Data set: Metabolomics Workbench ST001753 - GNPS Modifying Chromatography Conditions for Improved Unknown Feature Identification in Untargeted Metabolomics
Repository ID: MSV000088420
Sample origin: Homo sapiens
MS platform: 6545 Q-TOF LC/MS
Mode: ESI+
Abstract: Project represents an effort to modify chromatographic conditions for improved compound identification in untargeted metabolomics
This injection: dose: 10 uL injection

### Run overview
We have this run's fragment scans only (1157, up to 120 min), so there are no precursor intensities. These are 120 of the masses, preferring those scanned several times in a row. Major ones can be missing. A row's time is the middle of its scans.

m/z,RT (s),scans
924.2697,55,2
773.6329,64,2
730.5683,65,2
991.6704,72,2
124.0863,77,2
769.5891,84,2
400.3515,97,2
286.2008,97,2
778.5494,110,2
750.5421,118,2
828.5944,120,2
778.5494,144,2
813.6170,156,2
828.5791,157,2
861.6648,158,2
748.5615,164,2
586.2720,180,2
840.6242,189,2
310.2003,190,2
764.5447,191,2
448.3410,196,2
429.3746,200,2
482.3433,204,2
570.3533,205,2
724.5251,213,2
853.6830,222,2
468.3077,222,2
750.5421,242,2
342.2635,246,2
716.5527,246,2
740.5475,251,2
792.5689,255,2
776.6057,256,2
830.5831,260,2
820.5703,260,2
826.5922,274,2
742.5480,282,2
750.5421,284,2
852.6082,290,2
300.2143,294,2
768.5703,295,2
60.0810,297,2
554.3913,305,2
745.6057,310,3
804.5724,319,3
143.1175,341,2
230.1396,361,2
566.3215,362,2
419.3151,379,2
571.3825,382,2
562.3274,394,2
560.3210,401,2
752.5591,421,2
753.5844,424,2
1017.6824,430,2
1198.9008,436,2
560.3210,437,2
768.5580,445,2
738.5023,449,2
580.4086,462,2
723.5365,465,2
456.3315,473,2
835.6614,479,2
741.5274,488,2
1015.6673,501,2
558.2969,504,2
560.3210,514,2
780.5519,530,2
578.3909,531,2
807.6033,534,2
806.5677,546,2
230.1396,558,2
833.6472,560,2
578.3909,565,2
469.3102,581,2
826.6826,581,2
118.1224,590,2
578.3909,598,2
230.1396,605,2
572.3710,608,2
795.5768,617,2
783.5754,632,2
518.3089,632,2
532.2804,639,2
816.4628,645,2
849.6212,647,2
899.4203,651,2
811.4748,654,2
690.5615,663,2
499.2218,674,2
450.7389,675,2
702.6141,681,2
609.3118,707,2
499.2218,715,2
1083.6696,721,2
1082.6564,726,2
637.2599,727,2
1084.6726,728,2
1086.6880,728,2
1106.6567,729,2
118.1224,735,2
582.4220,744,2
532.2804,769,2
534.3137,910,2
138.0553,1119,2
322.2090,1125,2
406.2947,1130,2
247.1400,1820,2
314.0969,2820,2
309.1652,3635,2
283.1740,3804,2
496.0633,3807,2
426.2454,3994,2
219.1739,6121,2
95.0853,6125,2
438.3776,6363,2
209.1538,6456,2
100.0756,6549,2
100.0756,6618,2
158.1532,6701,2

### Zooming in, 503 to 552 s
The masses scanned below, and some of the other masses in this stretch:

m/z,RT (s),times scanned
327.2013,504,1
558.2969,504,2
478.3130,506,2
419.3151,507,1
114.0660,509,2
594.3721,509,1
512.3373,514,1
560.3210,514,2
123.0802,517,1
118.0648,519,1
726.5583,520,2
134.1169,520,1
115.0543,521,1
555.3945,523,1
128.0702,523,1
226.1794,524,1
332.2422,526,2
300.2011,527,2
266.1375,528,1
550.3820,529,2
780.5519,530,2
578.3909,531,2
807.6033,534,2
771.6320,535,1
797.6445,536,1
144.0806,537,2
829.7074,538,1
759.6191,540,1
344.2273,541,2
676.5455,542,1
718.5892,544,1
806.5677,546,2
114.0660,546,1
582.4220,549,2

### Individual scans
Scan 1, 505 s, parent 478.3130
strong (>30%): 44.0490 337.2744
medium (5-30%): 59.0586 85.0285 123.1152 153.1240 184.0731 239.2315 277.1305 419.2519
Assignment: Best ion formula, uncertain: C25H45NNaO6+.
Annotated peaks: 44.0490 = C2H6N+ | 85.0285 = C4H5O2+ | 153.1240 = C8H18NaO+ | 337.2744 = C21H37O3+

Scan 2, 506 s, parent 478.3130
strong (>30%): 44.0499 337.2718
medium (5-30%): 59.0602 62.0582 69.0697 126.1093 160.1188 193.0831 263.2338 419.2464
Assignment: Ion C25H45NNaO6+, likely [M+Na]+ of C25H45NO6; structure open.
Chance of each structure for C25H45NO6 [M+Na]+: Neomastoidin A, CCCCCC=CCC=CCCCCCCCC(=O)OCC(CO)OC(=O)C(N)COC (20%) | none of these (80%)
Annotated peaks: 44.0499 = C2H6N+ | 69.0697 = C5H9+ | 193.0831 = C9H14NaO3+ | 263.2338 = C16H32NaO+

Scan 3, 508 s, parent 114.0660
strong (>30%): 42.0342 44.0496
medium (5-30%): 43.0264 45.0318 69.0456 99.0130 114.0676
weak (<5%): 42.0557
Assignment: Tentatively Creatinine, CN1CC(=O)NC1=N (C4H7N3O, [M+H]+).
Chance of each structure for C4H7N3O [M+H]+: Creatinine, CN1CC(=O)NC1=N (61%) | none of these (39%)
Annotated peaks: 42.0342 = C2H4N+ | 44.0496 = C2H6N+

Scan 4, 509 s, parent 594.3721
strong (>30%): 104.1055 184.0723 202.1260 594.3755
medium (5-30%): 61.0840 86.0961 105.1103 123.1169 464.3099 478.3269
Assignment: Low-mass fragments fit 123.1169 C9H15+, 86.0961 C5H12N+.

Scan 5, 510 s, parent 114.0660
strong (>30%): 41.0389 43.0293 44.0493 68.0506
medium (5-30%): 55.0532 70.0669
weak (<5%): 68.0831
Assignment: Ion C4H8N3O+, likely [M+H]+ of C4H7N3O; structure open.
Chance of each structure for C4H7N3O [M+H]+: Creatinine, CN1CC(=O)NC1=N (33%) | none of these (67%)
Annotated peaks: 41.0389 = C3H5+ | 44.0493 = C2H6N+

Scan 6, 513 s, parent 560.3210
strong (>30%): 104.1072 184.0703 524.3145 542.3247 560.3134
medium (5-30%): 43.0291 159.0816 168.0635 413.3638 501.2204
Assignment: Low-mass fragments fit 104.1072 C5H14NO+. Often a marker: 104.1072 (choline); isomers are possible.

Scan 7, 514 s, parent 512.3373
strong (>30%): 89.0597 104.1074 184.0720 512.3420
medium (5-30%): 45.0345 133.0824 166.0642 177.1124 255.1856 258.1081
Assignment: Low-mass fragments fit 104.1074 C5H14NO+, 89.0597 C4H9O2+. Often a marker: 104.1074 (choline), 89.0597 (polyethylene glycol unit); isomers are possible.

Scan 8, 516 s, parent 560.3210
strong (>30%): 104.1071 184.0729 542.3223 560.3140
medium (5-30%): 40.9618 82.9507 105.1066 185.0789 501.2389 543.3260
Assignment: Low-mass fragments fit 104.1071 C5H14NO+. Often a marker: 104.1071 (choline); isomers are possible.

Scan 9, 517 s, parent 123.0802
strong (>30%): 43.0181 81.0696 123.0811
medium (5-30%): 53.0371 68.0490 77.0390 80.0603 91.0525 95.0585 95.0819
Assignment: Best ion formula, uncertain: C8H11O+. The call may need more than this one scan.
Chance of each structure for C8H10O [M+H]+: 2-Methylbenzyl alcohol, Cc1ccccc1CO (7%) | 3-methylbenzyl alcohol, Cc1cccc(CO)c1 (3%) | 2-Phenylethanol, OCCc1ccccc1 (3%) | none of these (87%)
Annotated peaks: 43.0181 = C2H3O+ | 77.0390 = C6H5+ | 81.0696 = C6H9+ | 123.0811 = C8H11O+ precursor

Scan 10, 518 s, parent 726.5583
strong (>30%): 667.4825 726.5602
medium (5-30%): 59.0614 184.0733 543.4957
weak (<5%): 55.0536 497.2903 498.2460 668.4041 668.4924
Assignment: Precursor loses C3H9N to 667.4825. Low-mass fragments fit 55.0536 C4H7+.

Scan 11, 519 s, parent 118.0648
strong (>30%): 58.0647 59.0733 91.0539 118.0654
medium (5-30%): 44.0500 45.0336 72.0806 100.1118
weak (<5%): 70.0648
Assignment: Best ion formula, uncertain: C8H8N+. The call may need more than this one scan.

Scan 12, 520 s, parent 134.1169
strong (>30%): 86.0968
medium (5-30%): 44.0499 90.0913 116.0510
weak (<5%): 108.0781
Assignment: Ion C6H16NO2+, likely [M+H]+ of C6H15NO2; structure open.
Annotated peaks: 44.0499 = C2H6N+ | 86.0968 = C5H12N+ | 90.0913 = C4H12NO+

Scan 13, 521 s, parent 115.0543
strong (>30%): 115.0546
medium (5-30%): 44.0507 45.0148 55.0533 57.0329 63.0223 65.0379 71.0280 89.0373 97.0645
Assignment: Best ion formula, uncertain: C9H7+. The call may need more than this one scan.

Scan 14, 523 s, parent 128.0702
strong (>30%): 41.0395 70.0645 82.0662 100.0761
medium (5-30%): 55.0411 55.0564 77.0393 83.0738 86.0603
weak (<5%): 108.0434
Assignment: Composition C6H10NO2+; not identified further.
Chance of each structure for C6H9NO2 [M+H]+: 5,6,7,7a-tetrahydro-3H-pyrrolo[1,2-c][1,3]oxazol-1-one, O=C1OCN2CCCC12 (21%) | none of these (79%)
Annotated peaks: 70.0645 = C4H8N+ | 86.0603 = C4H8NO+ | 100.0761 = C5H10NO+

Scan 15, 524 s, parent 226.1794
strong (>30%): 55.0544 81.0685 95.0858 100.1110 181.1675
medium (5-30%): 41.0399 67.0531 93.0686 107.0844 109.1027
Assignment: Composition C13H24NO2+; not identified further.
Annotated peaks: 55.0544 = C4H7+ | 67.0531 = C5H7+ | 93.0686 = C7H9+ | 95.0858 = C7H11+ | 100.1110 = C6H14N+ | 107.0844 = C8H11+

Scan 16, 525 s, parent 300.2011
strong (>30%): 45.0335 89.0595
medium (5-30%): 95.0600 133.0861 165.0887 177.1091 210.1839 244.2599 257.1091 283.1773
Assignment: Likely Hexaethylene glycol, OCCOCCOCCOCCOCCOCCO or a close isomer (C12H26O7, [M+NH4]+).
Chance of each structure for C12H26O7 [M+NH4]+: Hexaethylene glycol, OCCOCCOCCOCCOCCOCCO (44%) | none of these (56%)
Annotated peaks: 45.0335 = C2H5O+ | 89.0595 = C4H9O2+ | 133.0861 = C6H13O3+

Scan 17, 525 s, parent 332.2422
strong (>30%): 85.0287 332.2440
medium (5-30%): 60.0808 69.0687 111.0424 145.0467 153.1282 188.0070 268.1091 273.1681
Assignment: CAR 10:0;O, C17H33NO5, [M+H]+; acylcarnitine by its class-specific fragments.
Annotated peaks: 60.0808 = C3H10N+ | 69.0687 = C5H9+ | 85.0287 = C4H5O2+ | 273.1681 = C14H25O5+ | 332.2440 = C17H34NO5+ precursor

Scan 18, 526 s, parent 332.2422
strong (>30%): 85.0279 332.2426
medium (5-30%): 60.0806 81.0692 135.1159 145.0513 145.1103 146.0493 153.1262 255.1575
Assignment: Lipid: CAR 10:0;O (C17H33NO5, [M+H]+). Only the carbons, unsaturation and extra oxygens of the chain are known.
Annotated peaks: 60.0806 = C3H10N+ | 81.0692 = C6H9+ | 85.0279 = C4H5O2+ | 135.1159 = C10H15+ | 153.1262 = C10H17O+ | 255.1575 = C14H23O4+ | 332.2426 = C17H34NO5+ precursor

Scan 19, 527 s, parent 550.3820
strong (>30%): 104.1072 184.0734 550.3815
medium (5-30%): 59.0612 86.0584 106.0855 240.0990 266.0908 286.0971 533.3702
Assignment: Low-mass fragments fit 106.0855 C4H12NO2+, 104.1072 C5H14NO+. Often a marker: 104.1072 (choline); isomers are possible.

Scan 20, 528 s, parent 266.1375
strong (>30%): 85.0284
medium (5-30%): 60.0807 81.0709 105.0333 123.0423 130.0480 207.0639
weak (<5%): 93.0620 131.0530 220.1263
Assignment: C14H20NO4, [M]+: Benzoyl-carnitine or an isomer (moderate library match). C[N+](C)(C)CC(CC(=O)O)OC(=O)c1ccccc1.
Annotated peaks: 60.0807 = C3H10N+ | 85.0284 = C4H5O2+ | 105.0333 = C7H5O+ | 207.0639 = C11H11O4+

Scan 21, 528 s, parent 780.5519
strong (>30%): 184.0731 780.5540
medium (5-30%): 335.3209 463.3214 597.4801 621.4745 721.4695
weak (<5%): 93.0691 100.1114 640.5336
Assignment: [M+H]+ of PC 36:5, C44H78NO8P (rule-based lipid annotation).
Annotated peaks: 93.0691 = C7H9+ | 100.1114 = C6H14N+ | 780.5540 = C44H79NO8P+ precursor

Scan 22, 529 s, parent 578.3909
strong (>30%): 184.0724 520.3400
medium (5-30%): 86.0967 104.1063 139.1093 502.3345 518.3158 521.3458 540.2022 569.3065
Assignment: Low-mass fragments fit 104.1063 C5H14NO+, 86.0967 C5H12N+. Often a marker: 104.1063 (choline); isomers are possible.

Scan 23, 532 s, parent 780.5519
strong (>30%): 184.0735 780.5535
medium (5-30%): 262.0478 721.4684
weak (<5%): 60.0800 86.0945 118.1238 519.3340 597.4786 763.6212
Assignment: PC 36:5, C44H78NO8P, [M+H]+; phosphatidylcholine by its class-specific fragments.
Annotated peaks: 60.0800 = C3H10N+ | 780.5535 = C44H79NO8P+ precursor

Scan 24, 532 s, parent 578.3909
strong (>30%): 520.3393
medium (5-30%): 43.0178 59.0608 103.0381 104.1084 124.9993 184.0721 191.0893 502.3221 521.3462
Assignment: Low-mass fragments fit 103.0381 C4H7O3+, 59.0608 C2H7N2+, 43.0178 C2H3O+.

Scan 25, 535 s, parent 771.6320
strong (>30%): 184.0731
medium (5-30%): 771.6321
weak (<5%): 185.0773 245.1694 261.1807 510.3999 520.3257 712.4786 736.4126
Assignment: SM 39:2;O2, C44H87N2O6P, [M+H]+; sphingomyelin by its class-specific fragments.

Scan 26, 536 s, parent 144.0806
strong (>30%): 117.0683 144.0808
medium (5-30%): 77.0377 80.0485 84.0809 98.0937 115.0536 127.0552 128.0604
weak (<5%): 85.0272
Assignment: Composition C10H10N+; not identified further. A better scan would help confirm this.

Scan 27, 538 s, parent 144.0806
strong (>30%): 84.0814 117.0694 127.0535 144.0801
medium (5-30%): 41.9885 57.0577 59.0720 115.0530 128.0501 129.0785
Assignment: Composition C10H10N+; not identified further.
Annotated peaks: 115.0530 = C9H7+ | 117.0694 = C9H9+ | 127.0535 = C10H7+ | 128.0501 = C9H6N+ | 144.0801 = C10H10N+ precursor

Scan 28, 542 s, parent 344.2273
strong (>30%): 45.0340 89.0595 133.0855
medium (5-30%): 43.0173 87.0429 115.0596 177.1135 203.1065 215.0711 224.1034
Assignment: Composition C14H34NO8+; not identified further.
Annotated peaks: 43.0173 = C2H3O+ | 45.0340 = C2H5O+ | 87.0429 = C4H7O2+ | 89.0595 = C4H9O2+ | 133.0855 = C6H13O3+ | 177.1135 = C11H15NO+•

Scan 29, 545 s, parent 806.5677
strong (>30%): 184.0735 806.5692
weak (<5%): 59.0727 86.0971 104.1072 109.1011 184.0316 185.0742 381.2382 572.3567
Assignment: Fragments are those of a phosphatidylcholine. Mass fits PC 38:6, C46H80NO8P, as [M+H]+.

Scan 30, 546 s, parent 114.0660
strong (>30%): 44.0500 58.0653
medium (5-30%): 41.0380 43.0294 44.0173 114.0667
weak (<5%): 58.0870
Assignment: [M+H]+ of C4H7N3O; a weak lead is Creatinine, CN1CC(=O)NC1=N or something close to it.
Chance of each structure for C4H7N3O [M+H]+: Creatinine, CN1CC(=O)NC1=N (33%) | none of these (67%)
Annotated peaks: 41.0380 = C3H5+ | 44.0500 = C2H6N+ | 58.0653 = C3H8N+ | 114.0667 = C4H8N3O+ precursor

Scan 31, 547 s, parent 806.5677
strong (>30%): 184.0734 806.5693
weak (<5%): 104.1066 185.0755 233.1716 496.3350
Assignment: PC 38:6, C46H80NO8P, [M+H]+; phosphatidylcholine by its class-specific fragments.

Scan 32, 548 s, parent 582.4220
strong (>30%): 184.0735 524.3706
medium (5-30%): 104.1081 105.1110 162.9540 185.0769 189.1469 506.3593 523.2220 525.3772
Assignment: No annotation.

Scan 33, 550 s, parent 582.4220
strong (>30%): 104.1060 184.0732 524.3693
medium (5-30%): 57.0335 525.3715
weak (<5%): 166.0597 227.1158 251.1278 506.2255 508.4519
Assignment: Low-mass fragments fit 104.1060 C5H14NO+, 57.0335 C3H5O+. Often a marker: 104.1060 (choline); isomers are possible.

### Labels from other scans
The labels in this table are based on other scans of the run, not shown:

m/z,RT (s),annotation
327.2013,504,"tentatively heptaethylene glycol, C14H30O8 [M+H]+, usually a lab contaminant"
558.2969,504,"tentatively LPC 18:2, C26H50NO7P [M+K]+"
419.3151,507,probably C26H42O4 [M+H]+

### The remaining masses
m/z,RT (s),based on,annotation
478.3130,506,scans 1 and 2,probably C25H45NO6 [M+Na]+
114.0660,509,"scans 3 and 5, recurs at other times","tentatively Creatinine, C4H7N3O [M+H]+ (perhaps background, or a peak's tail)"
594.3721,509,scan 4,no label
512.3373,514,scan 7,no label
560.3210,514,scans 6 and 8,no label
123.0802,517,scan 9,tentatively C8H11O+
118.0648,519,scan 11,tentatively C8H8N+
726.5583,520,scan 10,no label
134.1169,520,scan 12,probably C6H15NO2 [M+H]+
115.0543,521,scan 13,tentatively C9H7+
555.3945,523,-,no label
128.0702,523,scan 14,C6H10NO2+
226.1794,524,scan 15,C13H24NO2+
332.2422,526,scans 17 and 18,"CAR 10:0;O, C17H33NO5 [M+H]+"
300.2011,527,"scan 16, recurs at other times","likely Hexaethylene glycol or an isomer, C12H26O7 [M+NH4]+, usually a lab contaminant (perhaps background, or a peak's tail)"
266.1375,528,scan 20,"tentatively Benzoyl-carnitine or an isomer, C14H20NO4 [M]+"
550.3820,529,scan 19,no label
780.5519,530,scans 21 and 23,"PC 36:5, C44H78NO8P [M+H]+"
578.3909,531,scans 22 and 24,no label
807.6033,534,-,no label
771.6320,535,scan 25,"SM 39:2;O2, C44H87N2O6P [M+H]+"
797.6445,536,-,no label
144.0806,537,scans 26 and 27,probably C10H10N+
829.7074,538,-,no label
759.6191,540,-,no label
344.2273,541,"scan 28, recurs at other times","C14H34NO8+ (perhaps background, or a peak's tail)"
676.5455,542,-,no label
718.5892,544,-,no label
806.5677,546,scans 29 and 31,"PC 38:6, C46H80NO8P [M+H]+"
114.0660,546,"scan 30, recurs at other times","tentatively Creatinine or an isomer, C4H7N3O [M+H]+ (perhaps background, or a peak's tail)"
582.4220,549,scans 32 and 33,no label